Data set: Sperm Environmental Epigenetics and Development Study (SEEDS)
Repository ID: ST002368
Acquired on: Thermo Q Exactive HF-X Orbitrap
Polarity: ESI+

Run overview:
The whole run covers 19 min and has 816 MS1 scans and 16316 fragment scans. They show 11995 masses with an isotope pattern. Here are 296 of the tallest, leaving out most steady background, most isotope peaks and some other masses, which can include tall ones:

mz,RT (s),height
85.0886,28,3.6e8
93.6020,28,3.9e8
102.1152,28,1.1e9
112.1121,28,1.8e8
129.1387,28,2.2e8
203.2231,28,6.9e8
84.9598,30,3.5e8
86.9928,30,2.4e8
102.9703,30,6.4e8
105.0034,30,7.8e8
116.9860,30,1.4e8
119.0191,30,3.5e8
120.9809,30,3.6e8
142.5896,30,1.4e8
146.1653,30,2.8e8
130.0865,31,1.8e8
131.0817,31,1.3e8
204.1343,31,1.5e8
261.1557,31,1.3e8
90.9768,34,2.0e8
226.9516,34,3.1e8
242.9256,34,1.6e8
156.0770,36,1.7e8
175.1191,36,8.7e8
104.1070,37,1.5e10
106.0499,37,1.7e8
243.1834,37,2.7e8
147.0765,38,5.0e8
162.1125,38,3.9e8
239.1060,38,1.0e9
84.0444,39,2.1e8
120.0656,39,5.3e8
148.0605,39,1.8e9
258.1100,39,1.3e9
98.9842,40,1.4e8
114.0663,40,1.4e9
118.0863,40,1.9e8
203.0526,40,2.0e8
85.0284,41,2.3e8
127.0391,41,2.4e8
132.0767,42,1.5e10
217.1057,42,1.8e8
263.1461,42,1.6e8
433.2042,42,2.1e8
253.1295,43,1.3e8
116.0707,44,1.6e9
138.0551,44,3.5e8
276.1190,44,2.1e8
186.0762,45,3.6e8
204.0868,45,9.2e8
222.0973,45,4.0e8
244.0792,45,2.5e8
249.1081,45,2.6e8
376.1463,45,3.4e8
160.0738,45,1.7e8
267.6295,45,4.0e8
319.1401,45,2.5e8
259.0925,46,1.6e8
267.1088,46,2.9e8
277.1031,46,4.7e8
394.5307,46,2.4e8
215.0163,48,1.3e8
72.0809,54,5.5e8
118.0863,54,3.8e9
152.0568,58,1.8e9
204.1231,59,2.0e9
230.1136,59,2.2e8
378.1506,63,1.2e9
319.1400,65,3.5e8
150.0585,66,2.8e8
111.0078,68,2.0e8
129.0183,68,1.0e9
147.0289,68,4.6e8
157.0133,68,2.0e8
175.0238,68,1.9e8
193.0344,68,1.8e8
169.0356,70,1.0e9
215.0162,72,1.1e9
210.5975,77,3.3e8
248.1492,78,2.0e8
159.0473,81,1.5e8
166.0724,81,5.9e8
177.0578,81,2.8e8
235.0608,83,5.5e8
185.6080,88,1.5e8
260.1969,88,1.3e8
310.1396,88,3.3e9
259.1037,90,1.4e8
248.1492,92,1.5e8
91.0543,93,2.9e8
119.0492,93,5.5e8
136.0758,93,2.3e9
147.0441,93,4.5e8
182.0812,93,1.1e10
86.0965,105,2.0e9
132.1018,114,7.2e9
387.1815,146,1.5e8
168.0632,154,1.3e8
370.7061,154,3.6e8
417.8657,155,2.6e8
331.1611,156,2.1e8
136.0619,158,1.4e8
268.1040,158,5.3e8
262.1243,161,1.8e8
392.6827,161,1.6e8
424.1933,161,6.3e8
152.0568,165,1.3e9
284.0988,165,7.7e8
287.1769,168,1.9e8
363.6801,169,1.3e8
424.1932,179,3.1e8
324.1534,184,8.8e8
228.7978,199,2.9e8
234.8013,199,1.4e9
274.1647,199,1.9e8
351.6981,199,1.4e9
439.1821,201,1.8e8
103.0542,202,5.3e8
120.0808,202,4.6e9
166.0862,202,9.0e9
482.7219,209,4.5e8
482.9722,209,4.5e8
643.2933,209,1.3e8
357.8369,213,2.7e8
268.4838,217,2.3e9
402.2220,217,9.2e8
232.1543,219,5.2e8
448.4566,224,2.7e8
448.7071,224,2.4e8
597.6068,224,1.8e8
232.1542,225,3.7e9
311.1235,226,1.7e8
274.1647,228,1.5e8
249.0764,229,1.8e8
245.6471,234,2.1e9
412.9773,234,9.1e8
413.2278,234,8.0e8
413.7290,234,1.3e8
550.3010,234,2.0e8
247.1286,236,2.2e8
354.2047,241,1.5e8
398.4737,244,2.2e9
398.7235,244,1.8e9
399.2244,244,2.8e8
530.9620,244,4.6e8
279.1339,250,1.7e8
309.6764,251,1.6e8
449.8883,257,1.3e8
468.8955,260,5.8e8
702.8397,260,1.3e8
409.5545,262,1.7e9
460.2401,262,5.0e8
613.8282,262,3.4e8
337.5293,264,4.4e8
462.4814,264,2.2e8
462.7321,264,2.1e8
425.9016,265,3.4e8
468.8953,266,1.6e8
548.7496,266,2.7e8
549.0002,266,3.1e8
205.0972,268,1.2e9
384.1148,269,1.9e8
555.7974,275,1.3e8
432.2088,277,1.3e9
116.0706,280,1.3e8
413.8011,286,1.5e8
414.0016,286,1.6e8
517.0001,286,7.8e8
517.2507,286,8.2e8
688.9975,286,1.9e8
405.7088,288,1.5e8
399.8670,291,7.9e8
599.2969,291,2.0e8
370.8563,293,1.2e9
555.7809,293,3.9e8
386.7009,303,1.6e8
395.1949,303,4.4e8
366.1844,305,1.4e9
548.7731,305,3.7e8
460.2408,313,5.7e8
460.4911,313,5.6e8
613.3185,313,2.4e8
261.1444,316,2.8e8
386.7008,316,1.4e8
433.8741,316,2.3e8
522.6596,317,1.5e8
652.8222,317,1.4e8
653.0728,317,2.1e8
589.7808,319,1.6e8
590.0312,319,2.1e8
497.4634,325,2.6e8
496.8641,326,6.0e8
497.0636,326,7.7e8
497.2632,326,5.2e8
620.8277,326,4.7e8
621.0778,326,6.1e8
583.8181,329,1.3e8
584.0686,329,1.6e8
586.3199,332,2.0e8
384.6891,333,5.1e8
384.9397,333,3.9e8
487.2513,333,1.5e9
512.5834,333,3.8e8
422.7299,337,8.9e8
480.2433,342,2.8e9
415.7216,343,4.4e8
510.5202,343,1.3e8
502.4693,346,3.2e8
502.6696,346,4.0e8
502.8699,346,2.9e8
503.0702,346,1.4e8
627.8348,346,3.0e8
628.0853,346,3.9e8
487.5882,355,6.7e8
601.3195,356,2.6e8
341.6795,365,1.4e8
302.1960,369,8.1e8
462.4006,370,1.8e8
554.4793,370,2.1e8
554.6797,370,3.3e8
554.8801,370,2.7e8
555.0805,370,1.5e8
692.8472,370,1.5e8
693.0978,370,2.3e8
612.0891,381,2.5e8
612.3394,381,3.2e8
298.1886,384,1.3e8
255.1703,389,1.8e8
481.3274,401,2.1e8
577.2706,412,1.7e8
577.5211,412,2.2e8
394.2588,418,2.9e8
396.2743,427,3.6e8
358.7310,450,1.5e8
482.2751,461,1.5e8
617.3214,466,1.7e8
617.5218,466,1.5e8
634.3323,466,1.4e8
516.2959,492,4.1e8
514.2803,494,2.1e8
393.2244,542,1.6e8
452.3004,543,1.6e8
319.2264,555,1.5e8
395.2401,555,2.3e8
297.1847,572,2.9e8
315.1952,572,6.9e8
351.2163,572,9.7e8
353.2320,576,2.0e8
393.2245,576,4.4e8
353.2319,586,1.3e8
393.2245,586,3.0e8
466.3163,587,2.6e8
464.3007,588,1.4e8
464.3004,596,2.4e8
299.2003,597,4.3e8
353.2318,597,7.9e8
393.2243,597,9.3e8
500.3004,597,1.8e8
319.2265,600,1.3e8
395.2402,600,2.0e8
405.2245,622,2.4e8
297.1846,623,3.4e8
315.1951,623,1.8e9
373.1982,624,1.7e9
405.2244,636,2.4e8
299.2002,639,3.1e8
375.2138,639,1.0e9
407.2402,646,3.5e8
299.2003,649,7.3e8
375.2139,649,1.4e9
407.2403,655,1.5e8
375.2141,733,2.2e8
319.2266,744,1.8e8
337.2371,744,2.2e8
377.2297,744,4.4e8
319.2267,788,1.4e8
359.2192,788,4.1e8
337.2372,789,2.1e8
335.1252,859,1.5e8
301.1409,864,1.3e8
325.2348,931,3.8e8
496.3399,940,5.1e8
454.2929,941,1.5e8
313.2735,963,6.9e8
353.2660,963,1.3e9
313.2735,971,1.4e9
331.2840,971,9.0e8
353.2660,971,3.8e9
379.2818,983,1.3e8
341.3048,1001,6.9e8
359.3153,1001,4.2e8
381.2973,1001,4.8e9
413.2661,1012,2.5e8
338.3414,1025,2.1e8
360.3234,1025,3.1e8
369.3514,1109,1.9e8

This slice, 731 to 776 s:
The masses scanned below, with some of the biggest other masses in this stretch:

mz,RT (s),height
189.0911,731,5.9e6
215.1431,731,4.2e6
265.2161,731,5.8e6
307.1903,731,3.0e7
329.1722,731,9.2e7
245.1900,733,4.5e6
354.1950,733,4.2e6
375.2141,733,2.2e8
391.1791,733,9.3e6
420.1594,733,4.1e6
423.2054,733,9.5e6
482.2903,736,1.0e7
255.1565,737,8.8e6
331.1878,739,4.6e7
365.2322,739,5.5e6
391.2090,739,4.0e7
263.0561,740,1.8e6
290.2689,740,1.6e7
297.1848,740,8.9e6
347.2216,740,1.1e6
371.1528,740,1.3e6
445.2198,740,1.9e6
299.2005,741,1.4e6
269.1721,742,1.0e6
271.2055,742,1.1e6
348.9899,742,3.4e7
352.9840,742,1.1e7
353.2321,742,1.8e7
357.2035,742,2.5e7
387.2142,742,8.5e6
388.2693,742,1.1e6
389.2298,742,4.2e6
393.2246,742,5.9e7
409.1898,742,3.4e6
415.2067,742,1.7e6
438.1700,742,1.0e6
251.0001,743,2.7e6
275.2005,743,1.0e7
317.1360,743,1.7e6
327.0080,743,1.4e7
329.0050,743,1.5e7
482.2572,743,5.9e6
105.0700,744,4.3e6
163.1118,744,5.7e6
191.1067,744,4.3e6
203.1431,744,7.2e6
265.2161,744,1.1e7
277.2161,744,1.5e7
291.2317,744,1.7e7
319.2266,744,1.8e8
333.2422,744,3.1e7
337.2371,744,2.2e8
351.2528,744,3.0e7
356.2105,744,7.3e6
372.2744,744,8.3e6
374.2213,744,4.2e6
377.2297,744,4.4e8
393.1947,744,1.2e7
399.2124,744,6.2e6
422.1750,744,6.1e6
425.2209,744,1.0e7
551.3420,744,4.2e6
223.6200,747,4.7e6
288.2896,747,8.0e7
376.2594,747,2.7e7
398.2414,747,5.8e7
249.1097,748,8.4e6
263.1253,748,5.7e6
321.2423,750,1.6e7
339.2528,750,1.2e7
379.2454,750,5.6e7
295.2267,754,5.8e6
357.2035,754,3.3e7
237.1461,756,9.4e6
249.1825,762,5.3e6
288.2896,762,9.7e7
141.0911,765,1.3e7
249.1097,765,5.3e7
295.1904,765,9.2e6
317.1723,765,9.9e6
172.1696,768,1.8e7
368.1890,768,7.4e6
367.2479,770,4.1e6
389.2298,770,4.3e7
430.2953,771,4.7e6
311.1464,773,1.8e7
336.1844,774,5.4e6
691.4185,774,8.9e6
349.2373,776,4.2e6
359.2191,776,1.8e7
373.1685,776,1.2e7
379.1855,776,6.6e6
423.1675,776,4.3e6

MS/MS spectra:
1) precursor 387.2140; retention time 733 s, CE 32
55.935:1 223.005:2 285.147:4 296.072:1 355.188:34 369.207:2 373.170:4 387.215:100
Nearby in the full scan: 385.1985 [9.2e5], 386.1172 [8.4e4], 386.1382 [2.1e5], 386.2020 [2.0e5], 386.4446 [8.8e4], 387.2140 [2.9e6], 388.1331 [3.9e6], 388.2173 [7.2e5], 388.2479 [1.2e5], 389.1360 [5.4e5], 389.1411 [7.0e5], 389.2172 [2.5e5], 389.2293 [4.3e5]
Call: Ion C21H32NaO5+, likely [M+Na]+ of C21H32O5; structure open. A better scan would help confirm this. Estimated probability 0.80.
Possible structures for C21H32O5 [M+Na]+ (probability): 0.10 Hericenol D, COCc1c(CO)cc(OC)c(CC=C(C)CC=CC(C)(C)OC)c1O | 0.05 COC(C)(C)C(O)CCC(C)C1CCC(C)c2c(O)cc(C(=O)O)cc21 | 0.03 COCc1c(CO)cc(OC)c(CC=C(C)CC(C=C(C)C)OC)c1O | 0.82 something else
Annotated peaks: 387.215 C21H32NaO5+ (precursor) | 355.188 C20H28NaO4+ | 285.147 C16H22NaO3+

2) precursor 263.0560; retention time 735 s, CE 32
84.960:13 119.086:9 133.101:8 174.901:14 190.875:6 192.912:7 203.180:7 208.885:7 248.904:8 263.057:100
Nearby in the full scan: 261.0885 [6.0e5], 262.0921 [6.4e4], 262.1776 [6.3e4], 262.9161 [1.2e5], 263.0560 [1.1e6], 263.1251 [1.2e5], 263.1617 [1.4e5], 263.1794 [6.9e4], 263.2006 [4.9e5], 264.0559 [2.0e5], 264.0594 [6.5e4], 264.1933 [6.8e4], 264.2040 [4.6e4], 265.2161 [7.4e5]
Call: Reads as inorganic or metal-containing ion. A better scan would help confirm this. Estimated probability 0.78.

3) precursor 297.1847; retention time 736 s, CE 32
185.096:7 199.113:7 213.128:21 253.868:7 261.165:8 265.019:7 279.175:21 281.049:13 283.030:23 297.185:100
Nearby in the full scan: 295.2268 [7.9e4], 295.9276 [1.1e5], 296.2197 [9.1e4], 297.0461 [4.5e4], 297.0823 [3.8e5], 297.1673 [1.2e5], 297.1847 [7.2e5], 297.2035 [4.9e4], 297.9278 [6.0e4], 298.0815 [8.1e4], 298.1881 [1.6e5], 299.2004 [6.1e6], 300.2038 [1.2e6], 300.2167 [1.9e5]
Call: Composition C20H25O2+; not identified further. Estimated probability 1.00.
Annotated peaks: 297.185 C20H25O2+ (precursor) | 279.175 C20H23O+ | 261.165 C20H21+ | 213.128 C15H17O+ | 199.113 C14H15O+ | 185.096 C13H13O+

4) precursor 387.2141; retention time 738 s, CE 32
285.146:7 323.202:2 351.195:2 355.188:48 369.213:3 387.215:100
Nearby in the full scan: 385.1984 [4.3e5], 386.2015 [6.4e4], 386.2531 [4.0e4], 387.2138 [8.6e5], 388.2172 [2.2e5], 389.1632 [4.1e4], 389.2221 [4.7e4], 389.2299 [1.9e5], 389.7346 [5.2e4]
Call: Ion C21H32NaO5+, likely [M+Na]+ of C21H32O5; structure open. Estimated probability 0.88.
Annotated peaks: 387.215 C21H32NaO5+ (precursor) | 355.188 C20H28NaO4+ | 285.146 C16H22NaO3+

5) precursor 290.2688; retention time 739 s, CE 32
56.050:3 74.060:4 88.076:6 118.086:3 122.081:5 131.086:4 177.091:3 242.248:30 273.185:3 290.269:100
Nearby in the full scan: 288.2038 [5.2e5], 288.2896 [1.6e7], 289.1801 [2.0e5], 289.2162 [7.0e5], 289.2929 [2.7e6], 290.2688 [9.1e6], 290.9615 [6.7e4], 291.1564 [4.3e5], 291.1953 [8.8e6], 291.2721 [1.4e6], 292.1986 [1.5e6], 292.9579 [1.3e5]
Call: Composition C16H36NO3+; not identified further. Estimated probability 0.99. Likely class: Organonitrogen compounds.
Annotated peaks: 290.269 C16H36NO3+ (precursor) | 242.248 C15H32NO+ | 122.081 C4H12NO3+ | 118.086 C5H12NO2+ | 88.076 C4H10NO+ | 74.060 C3H8NO+ | 56.050 C3H6N+

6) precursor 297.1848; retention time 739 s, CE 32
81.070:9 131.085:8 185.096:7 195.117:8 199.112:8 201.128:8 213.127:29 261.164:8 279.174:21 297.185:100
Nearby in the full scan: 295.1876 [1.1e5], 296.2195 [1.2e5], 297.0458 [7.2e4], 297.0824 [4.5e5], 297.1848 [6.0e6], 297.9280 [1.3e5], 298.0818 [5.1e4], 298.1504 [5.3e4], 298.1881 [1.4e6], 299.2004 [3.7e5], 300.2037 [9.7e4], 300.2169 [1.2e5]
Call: Composition C20H25O2+; not identified further. Estimated probability 1.00.
Annotated peaks: 297.185 C20H25O2+ (precursor) | 279.174 C20H23O+ | 261.164 C20H21+ | 213.127 C15H17O+ | 201.128 C14H17O+ | 199.112 C14H15O+ | 195.117 C15H15+ | 185.096 C13H13O+ | 131.085 C10H11+ | 81.070 C6H9+

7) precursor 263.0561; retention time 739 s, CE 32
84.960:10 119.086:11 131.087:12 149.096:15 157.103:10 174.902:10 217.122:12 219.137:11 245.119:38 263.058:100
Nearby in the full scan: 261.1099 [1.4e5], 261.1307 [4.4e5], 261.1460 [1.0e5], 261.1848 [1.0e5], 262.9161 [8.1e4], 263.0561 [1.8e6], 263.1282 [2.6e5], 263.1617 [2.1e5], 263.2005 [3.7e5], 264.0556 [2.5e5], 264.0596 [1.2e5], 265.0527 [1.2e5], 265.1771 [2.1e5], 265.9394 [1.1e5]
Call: Reads as inorganic or metal-containing ion. A better scan would help confirm this. Estimated probability 0.78.

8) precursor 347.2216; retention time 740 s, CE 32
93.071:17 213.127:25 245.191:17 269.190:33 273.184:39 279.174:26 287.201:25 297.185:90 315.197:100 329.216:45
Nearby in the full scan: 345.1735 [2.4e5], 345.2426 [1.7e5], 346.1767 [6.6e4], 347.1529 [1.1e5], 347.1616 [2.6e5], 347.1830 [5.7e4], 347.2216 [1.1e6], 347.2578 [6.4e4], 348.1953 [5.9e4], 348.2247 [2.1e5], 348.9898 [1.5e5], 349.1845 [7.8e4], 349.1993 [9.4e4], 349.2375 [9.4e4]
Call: Composition C21H31O4+; not identified further. Estimated probability 1.00.
Annotated peaks: 315.197 C20H27O3+ | 297.185 C20H25O2+ | 287.201 C19H27O2+ | 279.174 C20H23O+ | 273.184 C18H25O2+ | 269.190 C19H25O+ | 245.191 C17H25O+ | 213.127 C15H17O+ | 93.071 C7H9+

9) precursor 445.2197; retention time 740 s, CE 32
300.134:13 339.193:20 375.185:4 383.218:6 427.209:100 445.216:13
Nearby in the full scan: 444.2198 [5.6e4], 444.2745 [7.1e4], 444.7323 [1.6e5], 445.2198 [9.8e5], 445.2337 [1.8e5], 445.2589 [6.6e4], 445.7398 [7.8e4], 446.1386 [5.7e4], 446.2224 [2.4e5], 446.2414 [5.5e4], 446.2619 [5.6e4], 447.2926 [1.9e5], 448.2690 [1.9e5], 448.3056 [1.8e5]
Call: Tentative composition C23H34NaO7+. Estimated probability 0.65.
Annotated peaks: 445.216 C23H34NaO7+ (precursor) | 427.209 C23H32NaO6+ | 339.193 C20H28NaO3+ | 300.134 C16H21NaO4+•

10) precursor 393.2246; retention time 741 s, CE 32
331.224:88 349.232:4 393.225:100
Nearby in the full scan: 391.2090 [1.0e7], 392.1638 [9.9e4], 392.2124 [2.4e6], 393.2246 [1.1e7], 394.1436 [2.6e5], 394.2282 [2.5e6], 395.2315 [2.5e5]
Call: Tentative composition C20H34NaO6+. Estimated probability 0.73.
Annotated peaks: 393.225 C20H34NaO6+ (precursor) | 331.224 C19H32NaO3+

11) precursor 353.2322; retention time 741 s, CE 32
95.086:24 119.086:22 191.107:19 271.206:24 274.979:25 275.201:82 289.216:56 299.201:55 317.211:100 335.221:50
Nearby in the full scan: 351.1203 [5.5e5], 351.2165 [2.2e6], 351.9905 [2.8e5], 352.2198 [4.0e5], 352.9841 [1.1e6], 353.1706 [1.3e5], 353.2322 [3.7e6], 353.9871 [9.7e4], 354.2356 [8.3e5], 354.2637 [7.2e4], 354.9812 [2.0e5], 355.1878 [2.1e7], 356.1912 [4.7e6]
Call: Ion C20H33O5+, likely [M+H]+ of C20H32O5; structure open. Estimated probability 0.82.
Annotated peaks: 335.221 C20H31O4+ | 317.211 C20H29O3+ | 299.201 C20H27O2+ | 289.216 C19H29O2+ | 275.201 C18H27O2+ | 271.206 C19H27O+ | 191.107 C12H15O2+ | 119.086 C9H11+ | 95.086 C7H11+

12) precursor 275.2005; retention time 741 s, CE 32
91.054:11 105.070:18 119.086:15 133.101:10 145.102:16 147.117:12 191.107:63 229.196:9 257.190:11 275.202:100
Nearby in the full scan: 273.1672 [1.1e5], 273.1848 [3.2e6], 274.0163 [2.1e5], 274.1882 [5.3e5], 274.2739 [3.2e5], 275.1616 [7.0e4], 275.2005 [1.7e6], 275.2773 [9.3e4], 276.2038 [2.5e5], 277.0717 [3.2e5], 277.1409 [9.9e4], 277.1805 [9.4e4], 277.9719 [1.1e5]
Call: Composition C18H27O2+; not identified further. Estimated probability 1.00.
Annotated peaks: 275.202 C18H27O2+ (precursor) | 257.190 C18H25O+ | 229.196 C17H25+ | 191.107 C12H15O2+ | 147.117 C11H15+ | 145.102 C11H13+ | 133.101 C10H13+ | 119.086 C9H11+ | 105.070 C8H9+ | 91.054 C7H7+

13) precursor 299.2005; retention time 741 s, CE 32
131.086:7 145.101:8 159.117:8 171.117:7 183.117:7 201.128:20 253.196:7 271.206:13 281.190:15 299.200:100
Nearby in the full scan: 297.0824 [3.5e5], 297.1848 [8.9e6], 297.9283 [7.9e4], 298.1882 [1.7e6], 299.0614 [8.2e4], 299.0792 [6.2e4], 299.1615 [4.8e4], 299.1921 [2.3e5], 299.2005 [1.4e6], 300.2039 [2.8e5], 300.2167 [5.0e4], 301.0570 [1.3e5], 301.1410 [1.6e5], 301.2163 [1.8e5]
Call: Composition C20H27O2+; not identified further. Estimated probability 1.00.
Annotated peaks: 299.200 C20H27O2+ (precursor) | 281.190 C20H25O+ | 271.206 C19H27O+ | 253.196 C19H25+ | 201.128 C14H17O+ | 183.117 C14H15+ | 171.117 C13H15+ | 159.117 C12H15+ | 145.101 C11H13+ | 131.086 C10H11+

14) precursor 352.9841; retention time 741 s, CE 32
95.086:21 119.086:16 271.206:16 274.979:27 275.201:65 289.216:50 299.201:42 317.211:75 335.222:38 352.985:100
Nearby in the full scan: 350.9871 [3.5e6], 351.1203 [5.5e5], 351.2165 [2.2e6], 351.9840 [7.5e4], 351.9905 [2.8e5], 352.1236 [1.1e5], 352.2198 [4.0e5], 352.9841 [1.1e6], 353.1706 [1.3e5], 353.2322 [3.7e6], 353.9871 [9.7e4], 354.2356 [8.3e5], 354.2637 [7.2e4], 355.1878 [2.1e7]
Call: Reads as inorganic or metal-containing ion. A better scan would help confirm this. Estimated probability 0.78. The spectrum may be mixed.

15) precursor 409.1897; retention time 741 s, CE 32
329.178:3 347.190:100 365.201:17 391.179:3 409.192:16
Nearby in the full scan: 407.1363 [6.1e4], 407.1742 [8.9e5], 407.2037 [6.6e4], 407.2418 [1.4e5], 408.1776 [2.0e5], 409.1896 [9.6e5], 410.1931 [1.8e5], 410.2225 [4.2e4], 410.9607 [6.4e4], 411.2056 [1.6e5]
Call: Precursor loses CO2 to 365.201. Formula candidates: C18H33O8S+, score 0.12. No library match.

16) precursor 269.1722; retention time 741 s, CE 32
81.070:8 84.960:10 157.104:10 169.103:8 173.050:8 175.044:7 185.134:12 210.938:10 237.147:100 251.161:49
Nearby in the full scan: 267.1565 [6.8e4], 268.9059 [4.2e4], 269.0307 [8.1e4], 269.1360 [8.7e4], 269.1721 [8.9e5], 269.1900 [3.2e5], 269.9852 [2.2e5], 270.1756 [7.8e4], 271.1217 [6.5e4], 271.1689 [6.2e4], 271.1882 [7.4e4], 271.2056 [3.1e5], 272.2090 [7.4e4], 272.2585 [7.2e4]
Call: Tentative composition C13H26NaO4+. Possibly formed in the source. Estimated probability 0.60.
Annotated peaks: 251.161 C13H24NaO3+ | 237.147 C12H22NaO3+ | 81.070 C6H9+

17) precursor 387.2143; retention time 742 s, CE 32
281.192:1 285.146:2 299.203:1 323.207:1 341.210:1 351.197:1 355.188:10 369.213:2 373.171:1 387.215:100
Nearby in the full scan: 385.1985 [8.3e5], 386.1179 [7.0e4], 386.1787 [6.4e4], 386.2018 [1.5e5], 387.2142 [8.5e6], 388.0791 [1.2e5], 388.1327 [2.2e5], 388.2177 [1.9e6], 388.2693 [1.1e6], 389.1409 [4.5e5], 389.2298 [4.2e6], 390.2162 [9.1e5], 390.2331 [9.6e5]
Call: Ion C21H32NaO5+, likely [M+Na]+ of C21H32O5; structure open. Estimated probability 0.87.
Annotated peaks: 387.215 C21H32NaO5+ (precursor) | 355.188 C20H28NaO4+ | 285.146 C16H22NaO3+

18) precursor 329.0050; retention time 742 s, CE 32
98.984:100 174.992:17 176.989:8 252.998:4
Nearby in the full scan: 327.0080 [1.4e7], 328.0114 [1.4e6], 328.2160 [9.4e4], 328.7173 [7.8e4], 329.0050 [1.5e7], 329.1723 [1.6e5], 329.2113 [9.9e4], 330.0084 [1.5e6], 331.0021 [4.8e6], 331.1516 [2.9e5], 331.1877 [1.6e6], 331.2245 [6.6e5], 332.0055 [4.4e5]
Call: Tentative composition C9H19Cl3O4P+. What was isolated is the M+2 isotope of that ion. Estimated probability 0.78.

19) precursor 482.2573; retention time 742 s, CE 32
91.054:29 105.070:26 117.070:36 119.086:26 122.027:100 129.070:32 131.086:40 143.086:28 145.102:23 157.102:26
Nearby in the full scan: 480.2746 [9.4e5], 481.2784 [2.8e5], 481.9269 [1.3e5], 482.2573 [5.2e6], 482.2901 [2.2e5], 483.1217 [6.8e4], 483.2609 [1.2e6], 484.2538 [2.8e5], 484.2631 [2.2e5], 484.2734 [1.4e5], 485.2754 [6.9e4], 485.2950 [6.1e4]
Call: Ion C25H40NO6S+, likely [M+H]+ of C25H39NO6S; structure open. Estimated probability 0.93.
Annotated peaks: 157.102 C12H13+ | 145.102 C11H13+ | 143.086 C11H11+ | 131.086 C10H11+ | 129.070 C10H9+ | 122.027 C3H8NO2S+ | 119.086 C9H11+ | 117.070 C9H9+ | 105.070 C8H9+ | 91.054 C7H7+

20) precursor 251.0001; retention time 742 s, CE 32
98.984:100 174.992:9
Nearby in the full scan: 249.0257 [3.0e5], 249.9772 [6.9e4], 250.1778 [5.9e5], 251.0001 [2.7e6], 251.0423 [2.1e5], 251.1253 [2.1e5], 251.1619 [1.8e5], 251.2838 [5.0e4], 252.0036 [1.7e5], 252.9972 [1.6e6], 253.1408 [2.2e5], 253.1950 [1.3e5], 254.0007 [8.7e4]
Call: Ion C6H14Cl2O4P+, likely [M+H]+ of C6H13Cl2O4P; structure open. Estimated probability 0.95. Likely class: Organic phosphoric acids and derivatives.
Possible structures for C6H13Cl2O4P [M+H]+ (probability): 0.48 Bis-(1-chloro-2-propyl) phosphate, CC(CCl)OP(=O)(O)OC(C)CCl | 0.52 something else

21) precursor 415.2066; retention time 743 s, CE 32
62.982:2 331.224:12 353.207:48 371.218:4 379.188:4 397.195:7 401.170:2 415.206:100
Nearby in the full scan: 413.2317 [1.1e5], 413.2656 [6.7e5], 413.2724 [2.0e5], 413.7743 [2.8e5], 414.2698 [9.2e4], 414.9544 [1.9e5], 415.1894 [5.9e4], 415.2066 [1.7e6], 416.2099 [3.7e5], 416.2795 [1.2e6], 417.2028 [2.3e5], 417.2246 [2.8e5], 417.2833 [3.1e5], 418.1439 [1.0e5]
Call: Comes out with scan 10, and the two masses fit one molecule, C20H34O6, as [M+Na]+ there and [M+2Na-H]+ here. Going by this scan only: Precursor loses H2O to 397.195. No formula scored well. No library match.

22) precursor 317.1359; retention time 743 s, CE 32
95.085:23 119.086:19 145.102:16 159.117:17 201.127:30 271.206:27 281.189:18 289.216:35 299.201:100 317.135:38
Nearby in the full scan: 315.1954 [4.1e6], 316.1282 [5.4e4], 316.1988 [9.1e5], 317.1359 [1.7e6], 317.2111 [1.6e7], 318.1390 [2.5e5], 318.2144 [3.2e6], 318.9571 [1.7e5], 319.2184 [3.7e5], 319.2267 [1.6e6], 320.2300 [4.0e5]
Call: Ion C16H22NaO5+, likely [M+Na]+ of C16H22O5; structure open. Estimated probability 0.81. The spectrum may be mixed.
Annotated peaks: 317.135 C16H22NaO5+ (precursor) | 201.127 C14H17O+ | 159.117 C12H15+ | 145.102 C11H13+ | 119.086 C9H11+ | 95.085 C7H11+

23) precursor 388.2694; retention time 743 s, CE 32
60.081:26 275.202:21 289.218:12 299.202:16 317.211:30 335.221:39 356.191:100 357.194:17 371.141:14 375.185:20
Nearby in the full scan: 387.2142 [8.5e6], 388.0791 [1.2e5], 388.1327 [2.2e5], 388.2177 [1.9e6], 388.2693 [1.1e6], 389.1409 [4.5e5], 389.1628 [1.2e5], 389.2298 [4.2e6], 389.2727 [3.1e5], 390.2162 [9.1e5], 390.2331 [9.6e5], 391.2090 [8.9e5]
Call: Comes out with scan 10, and together they fit one molecule, C20H34O6, as [M+Na]+ there and [M+NH4]+ here. So this ion is probably C20H38NO6+.

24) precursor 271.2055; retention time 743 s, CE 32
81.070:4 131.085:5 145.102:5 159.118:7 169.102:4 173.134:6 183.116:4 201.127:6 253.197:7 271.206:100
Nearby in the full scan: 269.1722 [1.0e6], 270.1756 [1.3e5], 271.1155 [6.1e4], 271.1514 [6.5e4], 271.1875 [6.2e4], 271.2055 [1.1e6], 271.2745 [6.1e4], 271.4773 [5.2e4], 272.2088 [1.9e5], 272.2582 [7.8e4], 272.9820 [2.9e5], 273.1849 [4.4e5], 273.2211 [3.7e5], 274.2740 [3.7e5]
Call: Composition C19H27O+; not identified further. Estimated probability 1.00.
Annotated peaks: 271.206 C19H27O+ (precursor) | 201.127 C14H17O+ | 183.116 C14H15+ | 169.102 C13H13+ | 159.118 C12H15+ | 145.102 C11H13+ | 131.085 C10H11+ | 81.070 C6H9+

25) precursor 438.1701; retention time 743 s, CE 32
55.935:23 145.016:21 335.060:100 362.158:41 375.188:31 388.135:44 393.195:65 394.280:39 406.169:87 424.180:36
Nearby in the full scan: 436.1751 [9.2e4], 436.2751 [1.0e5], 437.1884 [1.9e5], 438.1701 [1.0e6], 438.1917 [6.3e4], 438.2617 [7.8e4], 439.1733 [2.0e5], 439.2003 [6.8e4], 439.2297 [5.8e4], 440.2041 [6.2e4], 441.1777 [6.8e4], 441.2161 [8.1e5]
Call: No formula scored well. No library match.

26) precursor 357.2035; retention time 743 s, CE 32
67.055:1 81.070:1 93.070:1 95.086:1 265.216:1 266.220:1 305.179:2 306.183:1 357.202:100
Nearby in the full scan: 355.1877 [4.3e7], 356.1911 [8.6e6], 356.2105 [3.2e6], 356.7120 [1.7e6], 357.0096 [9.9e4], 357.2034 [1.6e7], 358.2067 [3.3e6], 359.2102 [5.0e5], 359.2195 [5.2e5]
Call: Ion C20H30NaO4+, likely [M+Na]+ of C20H30O4; structure open. Estimated probability 0.88.
Annotated peaks: 357.202 C20H30NaO4+ (precursor) | 306.183 C18H26O4+• | 265.216 C17H29O2+ | 95.086 C7H11+ | 93.070 C7H9+ | 81.070 C6H9+ | 67.055 C5H7+

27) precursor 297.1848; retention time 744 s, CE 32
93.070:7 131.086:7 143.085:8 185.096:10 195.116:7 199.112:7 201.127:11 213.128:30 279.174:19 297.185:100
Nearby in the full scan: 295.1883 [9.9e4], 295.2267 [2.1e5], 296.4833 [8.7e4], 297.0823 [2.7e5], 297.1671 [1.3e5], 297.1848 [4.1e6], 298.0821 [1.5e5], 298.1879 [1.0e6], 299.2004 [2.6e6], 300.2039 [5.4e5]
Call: Composition C20H25O2+; not identified further. Estimated probability 1.00.
Annotated peaks: 297.185 C20H25O2+ (precursor) | 279.174 C20H23O+ | 213.128 C15H17O+ | 201.127 C14H17O+ | 199.112 C14H15O+ | 195.116 C15H15+ | 185.096 C13H13O+ | 143.085 C11H11+ | 131.086 C10H11+ | 93.070 C7H9+

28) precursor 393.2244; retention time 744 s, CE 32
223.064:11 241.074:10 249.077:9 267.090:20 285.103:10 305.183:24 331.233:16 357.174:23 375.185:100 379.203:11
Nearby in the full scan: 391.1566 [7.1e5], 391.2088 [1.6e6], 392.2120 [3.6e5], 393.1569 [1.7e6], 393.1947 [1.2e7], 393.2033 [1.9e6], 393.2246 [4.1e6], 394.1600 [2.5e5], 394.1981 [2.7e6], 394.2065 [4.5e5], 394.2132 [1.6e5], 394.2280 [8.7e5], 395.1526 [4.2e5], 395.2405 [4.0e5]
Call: Tentative composition C20H34NaO6+. A better scan would help confirm this. Some main peaks are unassigned, so the spectrum may be mixed. The spectrum may be mixed.

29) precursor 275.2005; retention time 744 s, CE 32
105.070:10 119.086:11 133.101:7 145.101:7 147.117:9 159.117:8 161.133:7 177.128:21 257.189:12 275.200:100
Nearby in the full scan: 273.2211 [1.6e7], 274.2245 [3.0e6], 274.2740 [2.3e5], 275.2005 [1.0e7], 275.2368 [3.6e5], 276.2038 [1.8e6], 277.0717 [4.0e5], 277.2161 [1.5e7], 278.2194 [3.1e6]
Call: Composition C18H27O2+; not identified further. Estimated probability 1.00. Likely class: Fatty Acyls.
Possible structures for C18H28O3 [M+H-H2O]+ (probability): 0.12 FA 18:4+1O, CCC=CCC1C(=O)C=CC1CCCCCCCC(=O)O | 0.03 10-OPDA, CCC=CCC1C=CC(=O)C1CCCCCCCC(=O)O | 0.85 something else
Annotated peaks: 275.200 C18H27O2+ (precursor) | 177.128 C12H17O+ | 161.133 C12H17+ | 159.117 C12H15+ | 147.117 C11H15+ | 145.101 C11H13+ | 133.101 C10H13+ | 119.086 C9H11+ | 105.070 C8H9+

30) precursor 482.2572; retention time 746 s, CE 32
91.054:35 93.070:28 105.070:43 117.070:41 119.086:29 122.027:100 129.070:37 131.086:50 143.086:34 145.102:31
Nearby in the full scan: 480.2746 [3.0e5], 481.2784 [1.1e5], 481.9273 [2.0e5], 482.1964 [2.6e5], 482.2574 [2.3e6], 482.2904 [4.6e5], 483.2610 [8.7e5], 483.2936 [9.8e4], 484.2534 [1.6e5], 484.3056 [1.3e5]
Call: Ion C25H40NO6S+, likely [M+H]+ of C25H39NO6S; structure open. Estimated probability 0.93.
Annotated peaks: 145.102 C11H13+ | 143.086 C11H11+ | 131.086 C10H11+ | 129.070 C10H9+ | 122.027 C3H8NO2S+ | 119.086 C9H11+ | 117.070 C9H9+ | 105.070 C8H9+ | 93.070 C7H9+ | 91.054 C7H7+

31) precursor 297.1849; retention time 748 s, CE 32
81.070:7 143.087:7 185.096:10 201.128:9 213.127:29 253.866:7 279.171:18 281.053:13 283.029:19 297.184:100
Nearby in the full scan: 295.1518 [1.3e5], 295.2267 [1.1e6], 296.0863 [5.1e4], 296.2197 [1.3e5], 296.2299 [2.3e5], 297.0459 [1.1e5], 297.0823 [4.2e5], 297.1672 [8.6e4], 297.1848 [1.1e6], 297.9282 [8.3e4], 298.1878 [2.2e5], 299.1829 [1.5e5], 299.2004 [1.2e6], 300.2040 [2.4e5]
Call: Composition C20H25O2+; not identified further. Estimated probability 1.00.
Annotated peaks: 297.184 C20H25O2+ (precursor) | 213.127 C15H17O+ | 201.128 C14H17O+ | 185.096 C13H13O+ | 81.070 C6H9+

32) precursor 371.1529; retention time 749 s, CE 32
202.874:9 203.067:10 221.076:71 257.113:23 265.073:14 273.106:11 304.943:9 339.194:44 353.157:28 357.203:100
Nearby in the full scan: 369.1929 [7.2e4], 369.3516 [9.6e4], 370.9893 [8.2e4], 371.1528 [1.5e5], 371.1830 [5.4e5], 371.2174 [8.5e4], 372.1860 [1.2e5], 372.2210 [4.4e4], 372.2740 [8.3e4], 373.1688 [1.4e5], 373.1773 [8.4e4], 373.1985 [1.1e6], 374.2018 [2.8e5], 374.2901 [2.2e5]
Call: No formula scored well. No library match. The spectrum may be mixed.

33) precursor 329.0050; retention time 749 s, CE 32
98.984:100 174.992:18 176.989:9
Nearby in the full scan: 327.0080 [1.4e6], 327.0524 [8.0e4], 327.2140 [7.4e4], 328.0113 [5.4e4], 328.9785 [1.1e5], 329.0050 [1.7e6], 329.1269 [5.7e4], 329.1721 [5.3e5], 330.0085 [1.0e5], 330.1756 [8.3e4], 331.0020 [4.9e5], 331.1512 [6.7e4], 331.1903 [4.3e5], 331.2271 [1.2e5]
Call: Tentative composition C9H19Cl3O4P+. What was isolated is the M+2 isotope of that ion. Estimated probability 0.78.

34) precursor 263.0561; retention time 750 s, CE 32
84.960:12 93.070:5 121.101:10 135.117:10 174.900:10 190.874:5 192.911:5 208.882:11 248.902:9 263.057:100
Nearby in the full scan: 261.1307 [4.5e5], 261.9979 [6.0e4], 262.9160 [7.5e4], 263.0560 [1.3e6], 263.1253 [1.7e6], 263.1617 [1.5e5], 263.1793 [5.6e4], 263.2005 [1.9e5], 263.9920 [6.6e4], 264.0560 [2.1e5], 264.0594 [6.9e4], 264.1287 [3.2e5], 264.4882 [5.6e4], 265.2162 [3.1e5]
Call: Reads as inorganic or metal-containing ion. A better scan would help confirm this. Estimated probability 0.78. The spectrum may be mixed.

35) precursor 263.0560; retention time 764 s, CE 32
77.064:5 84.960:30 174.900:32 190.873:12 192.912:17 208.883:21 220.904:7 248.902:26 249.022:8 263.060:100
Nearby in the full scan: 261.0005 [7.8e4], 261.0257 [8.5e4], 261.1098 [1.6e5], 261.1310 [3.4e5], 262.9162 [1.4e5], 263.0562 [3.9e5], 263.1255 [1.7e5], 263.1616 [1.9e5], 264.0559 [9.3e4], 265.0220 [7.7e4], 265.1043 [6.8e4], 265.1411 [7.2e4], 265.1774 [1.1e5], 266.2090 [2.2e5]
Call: Reads as inorganic or metal-containing ion. Estimated probability 0.80. The spectrum may be mixed.

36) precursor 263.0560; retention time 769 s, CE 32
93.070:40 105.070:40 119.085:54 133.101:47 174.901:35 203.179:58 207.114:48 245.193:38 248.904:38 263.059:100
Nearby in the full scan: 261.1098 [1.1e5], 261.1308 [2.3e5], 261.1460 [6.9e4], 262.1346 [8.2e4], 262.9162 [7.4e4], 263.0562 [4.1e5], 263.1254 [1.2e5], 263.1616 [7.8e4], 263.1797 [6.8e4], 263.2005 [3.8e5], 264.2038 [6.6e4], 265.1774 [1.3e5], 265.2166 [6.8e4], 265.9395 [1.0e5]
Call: Reads as inorganic or metal-containing ion. A better scan would help confirm this. Estimated probability 0.78. The spectrum may be mixed.

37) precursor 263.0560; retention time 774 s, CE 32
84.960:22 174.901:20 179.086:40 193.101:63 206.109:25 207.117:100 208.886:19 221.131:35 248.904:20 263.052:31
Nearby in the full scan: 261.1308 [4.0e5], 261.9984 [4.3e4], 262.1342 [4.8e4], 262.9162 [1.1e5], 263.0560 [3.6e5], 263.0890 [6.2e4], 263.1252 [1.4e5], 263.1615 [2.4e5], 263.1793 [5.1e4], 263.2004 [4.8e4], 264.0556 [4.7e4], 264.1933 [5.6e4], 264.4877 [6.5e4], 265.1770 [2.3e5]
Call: Reads as inorganic or metal-containing ion. A better scan would help confirm this. Estimated probability 0.78. The spectrum may be mixed.

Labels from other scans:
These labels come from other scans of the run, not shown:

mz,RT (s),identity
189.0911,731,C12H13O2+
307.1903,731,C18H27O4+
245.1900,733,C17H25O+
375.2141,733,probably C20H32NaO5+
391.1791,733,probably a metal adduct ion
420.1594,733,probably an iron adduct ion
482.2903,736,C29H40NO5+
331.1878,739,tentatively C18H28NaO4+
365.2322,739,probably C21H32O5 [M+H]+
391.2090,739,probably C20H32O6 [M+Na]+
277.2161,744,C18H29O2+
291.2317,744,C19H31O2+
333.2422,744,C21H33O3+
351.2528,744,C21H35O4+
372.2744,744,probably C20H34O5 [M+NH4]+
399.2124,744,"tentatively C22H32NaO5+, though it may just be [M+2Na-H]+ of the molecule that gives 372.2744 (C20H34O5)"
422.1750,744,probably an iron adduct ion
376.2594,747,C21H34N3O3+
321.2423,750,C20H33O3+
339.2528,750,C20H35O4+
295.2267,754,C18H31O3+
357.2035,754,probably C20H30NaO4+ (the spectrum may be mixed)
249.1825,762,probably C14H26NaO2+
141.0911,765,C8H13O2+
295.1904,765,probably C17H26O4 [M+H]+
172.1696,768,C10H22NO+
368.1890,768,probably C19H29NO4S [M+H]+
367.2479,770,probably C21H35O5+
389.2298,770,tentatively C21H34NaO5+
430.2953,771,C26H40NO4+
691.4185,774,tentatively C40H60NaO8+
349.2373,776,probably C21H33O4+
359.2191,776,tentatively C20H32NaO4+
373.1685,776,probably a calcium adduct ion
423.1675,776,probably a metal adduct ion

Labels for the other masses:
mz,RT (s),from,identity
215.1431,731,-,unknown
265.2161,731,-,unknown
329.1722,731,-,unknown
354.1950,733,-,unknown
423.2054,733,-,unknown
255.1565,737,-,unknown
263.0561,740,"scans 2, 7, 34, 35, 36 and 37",probably an inorganic or metal-containing ion
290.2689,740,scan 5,C16H36NO3+
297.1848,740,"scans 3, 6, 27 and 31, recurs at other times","C20H25O2+ (perhaps background, or a peak's tail)"
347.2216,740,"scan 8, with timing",probably [M+H-H2O]+ of the molecule that gives 365.2322 (C21H32O5)
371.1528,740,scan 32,unknown
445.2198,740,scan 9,tentatively C23H34NaO7+
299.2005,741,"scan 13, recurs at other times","C20H27O2+ (perhaps background, or a peak's tail)"
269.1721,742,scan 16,tentatively C13H26NaO4+
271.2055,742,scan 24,C19H27O+
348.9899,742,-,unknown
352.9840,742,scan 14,probably an inorganic or metal-containing ion
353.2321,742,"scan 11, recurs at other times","probably C20H32O5 [M+H]+ (perhaps background, or a peak's tail)"
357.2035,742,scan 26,probably C20H30O4 [M+Na]+
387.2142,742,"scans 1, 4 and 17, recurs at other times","probably C21H32O5 [M+Na]+ (perhaps background, or a peak's tail)"
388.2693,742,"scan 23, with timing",probably [M+NH4]+ of the molecule that gives 393.2246 (tentatively C20H34O6)
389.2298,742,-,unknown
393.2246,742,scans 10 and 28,"tentatively C20H34NaO6+, which with 388.2693 and 415.2067 fits [M+Na]+ of C20H34O6"
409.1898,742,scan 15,unknown
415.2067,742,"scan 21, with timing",probably [M+2Na-H]+ of the molecule that gives 393.2246 (tentatively C20H34O6)
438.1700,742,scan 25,unknown
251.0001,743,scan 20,probably C6H13Cl2O4P [M+H]+
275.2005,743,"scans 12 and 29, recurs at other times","C18H27O2+ (perhaps background, or a peak's tail)"
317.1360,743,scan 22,probably C16H22O5 [M+Na]+ (the spectrum may be mixed)
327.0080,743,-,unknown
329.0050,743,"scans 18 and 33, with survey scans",probably an isotope peak of 327.0080
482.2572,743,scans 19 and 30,probably C25H39NO6S [M+H]+
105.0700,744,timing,probably an in-source fragment of the molecule that gives 482.2572 (C25H39NO6S)
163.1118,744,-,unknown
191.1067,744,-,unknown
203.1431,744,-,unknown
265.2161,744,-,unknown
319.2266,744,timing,probably [M+H-2H2O]+ of the molecule that gives 372.2744 (C20H34O5)
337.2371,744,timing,probably [M+H-H2O]+ of the molecule that gives 372.2744 (C20H34O5)
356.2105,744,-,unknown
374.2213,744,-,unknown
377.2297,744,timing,probably [M+Na]+ of the molecule that gives 372.2744 (C20H34O5)
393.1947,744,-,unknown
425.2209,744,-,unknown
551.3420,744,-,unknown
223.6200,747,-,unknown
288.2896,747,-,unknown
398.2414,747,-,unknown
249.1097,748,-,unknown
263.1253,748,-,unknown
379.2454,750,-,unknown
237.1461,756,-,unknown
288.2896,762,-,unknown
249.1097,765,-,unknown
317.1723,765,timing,probably [M+Na]+ of the molecule that gives 295.1904 (C17H26O4)
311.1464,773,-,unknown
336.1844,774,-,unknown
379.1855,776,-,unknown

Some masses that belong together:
- At 739 s, 2 masses probably come from one molecule, C21H32O5: 365.2322 [M+H]+ and 347.2216 [M+H-H2O]+.
- At 742 s, 3 masses probably come from one molecule, C20H34O6: 393.2246 [M+Na]+, 388.2693 [M+NH4]+ and 415.2067 [M+2Na-H]+.
- At 743 s, 2 masses probably come from one molecule, C25H39NO6S: 482.2572 [M+H]+ and 105.0700 fragment.
- At 744 s, 4 masses probably come from one molecule, C20H34O5: 372.2744 [M+NH4]+, 377.2297 [M+Na]+, 337.2371 [M+H-H2O]+ and 319.2266 [M+H-2H2O]+.
- At 765 s, 2 masses probably come from one molecule, C17H26O4: 295.1904 [M+H]+ and 317.1723 [M+Na]+.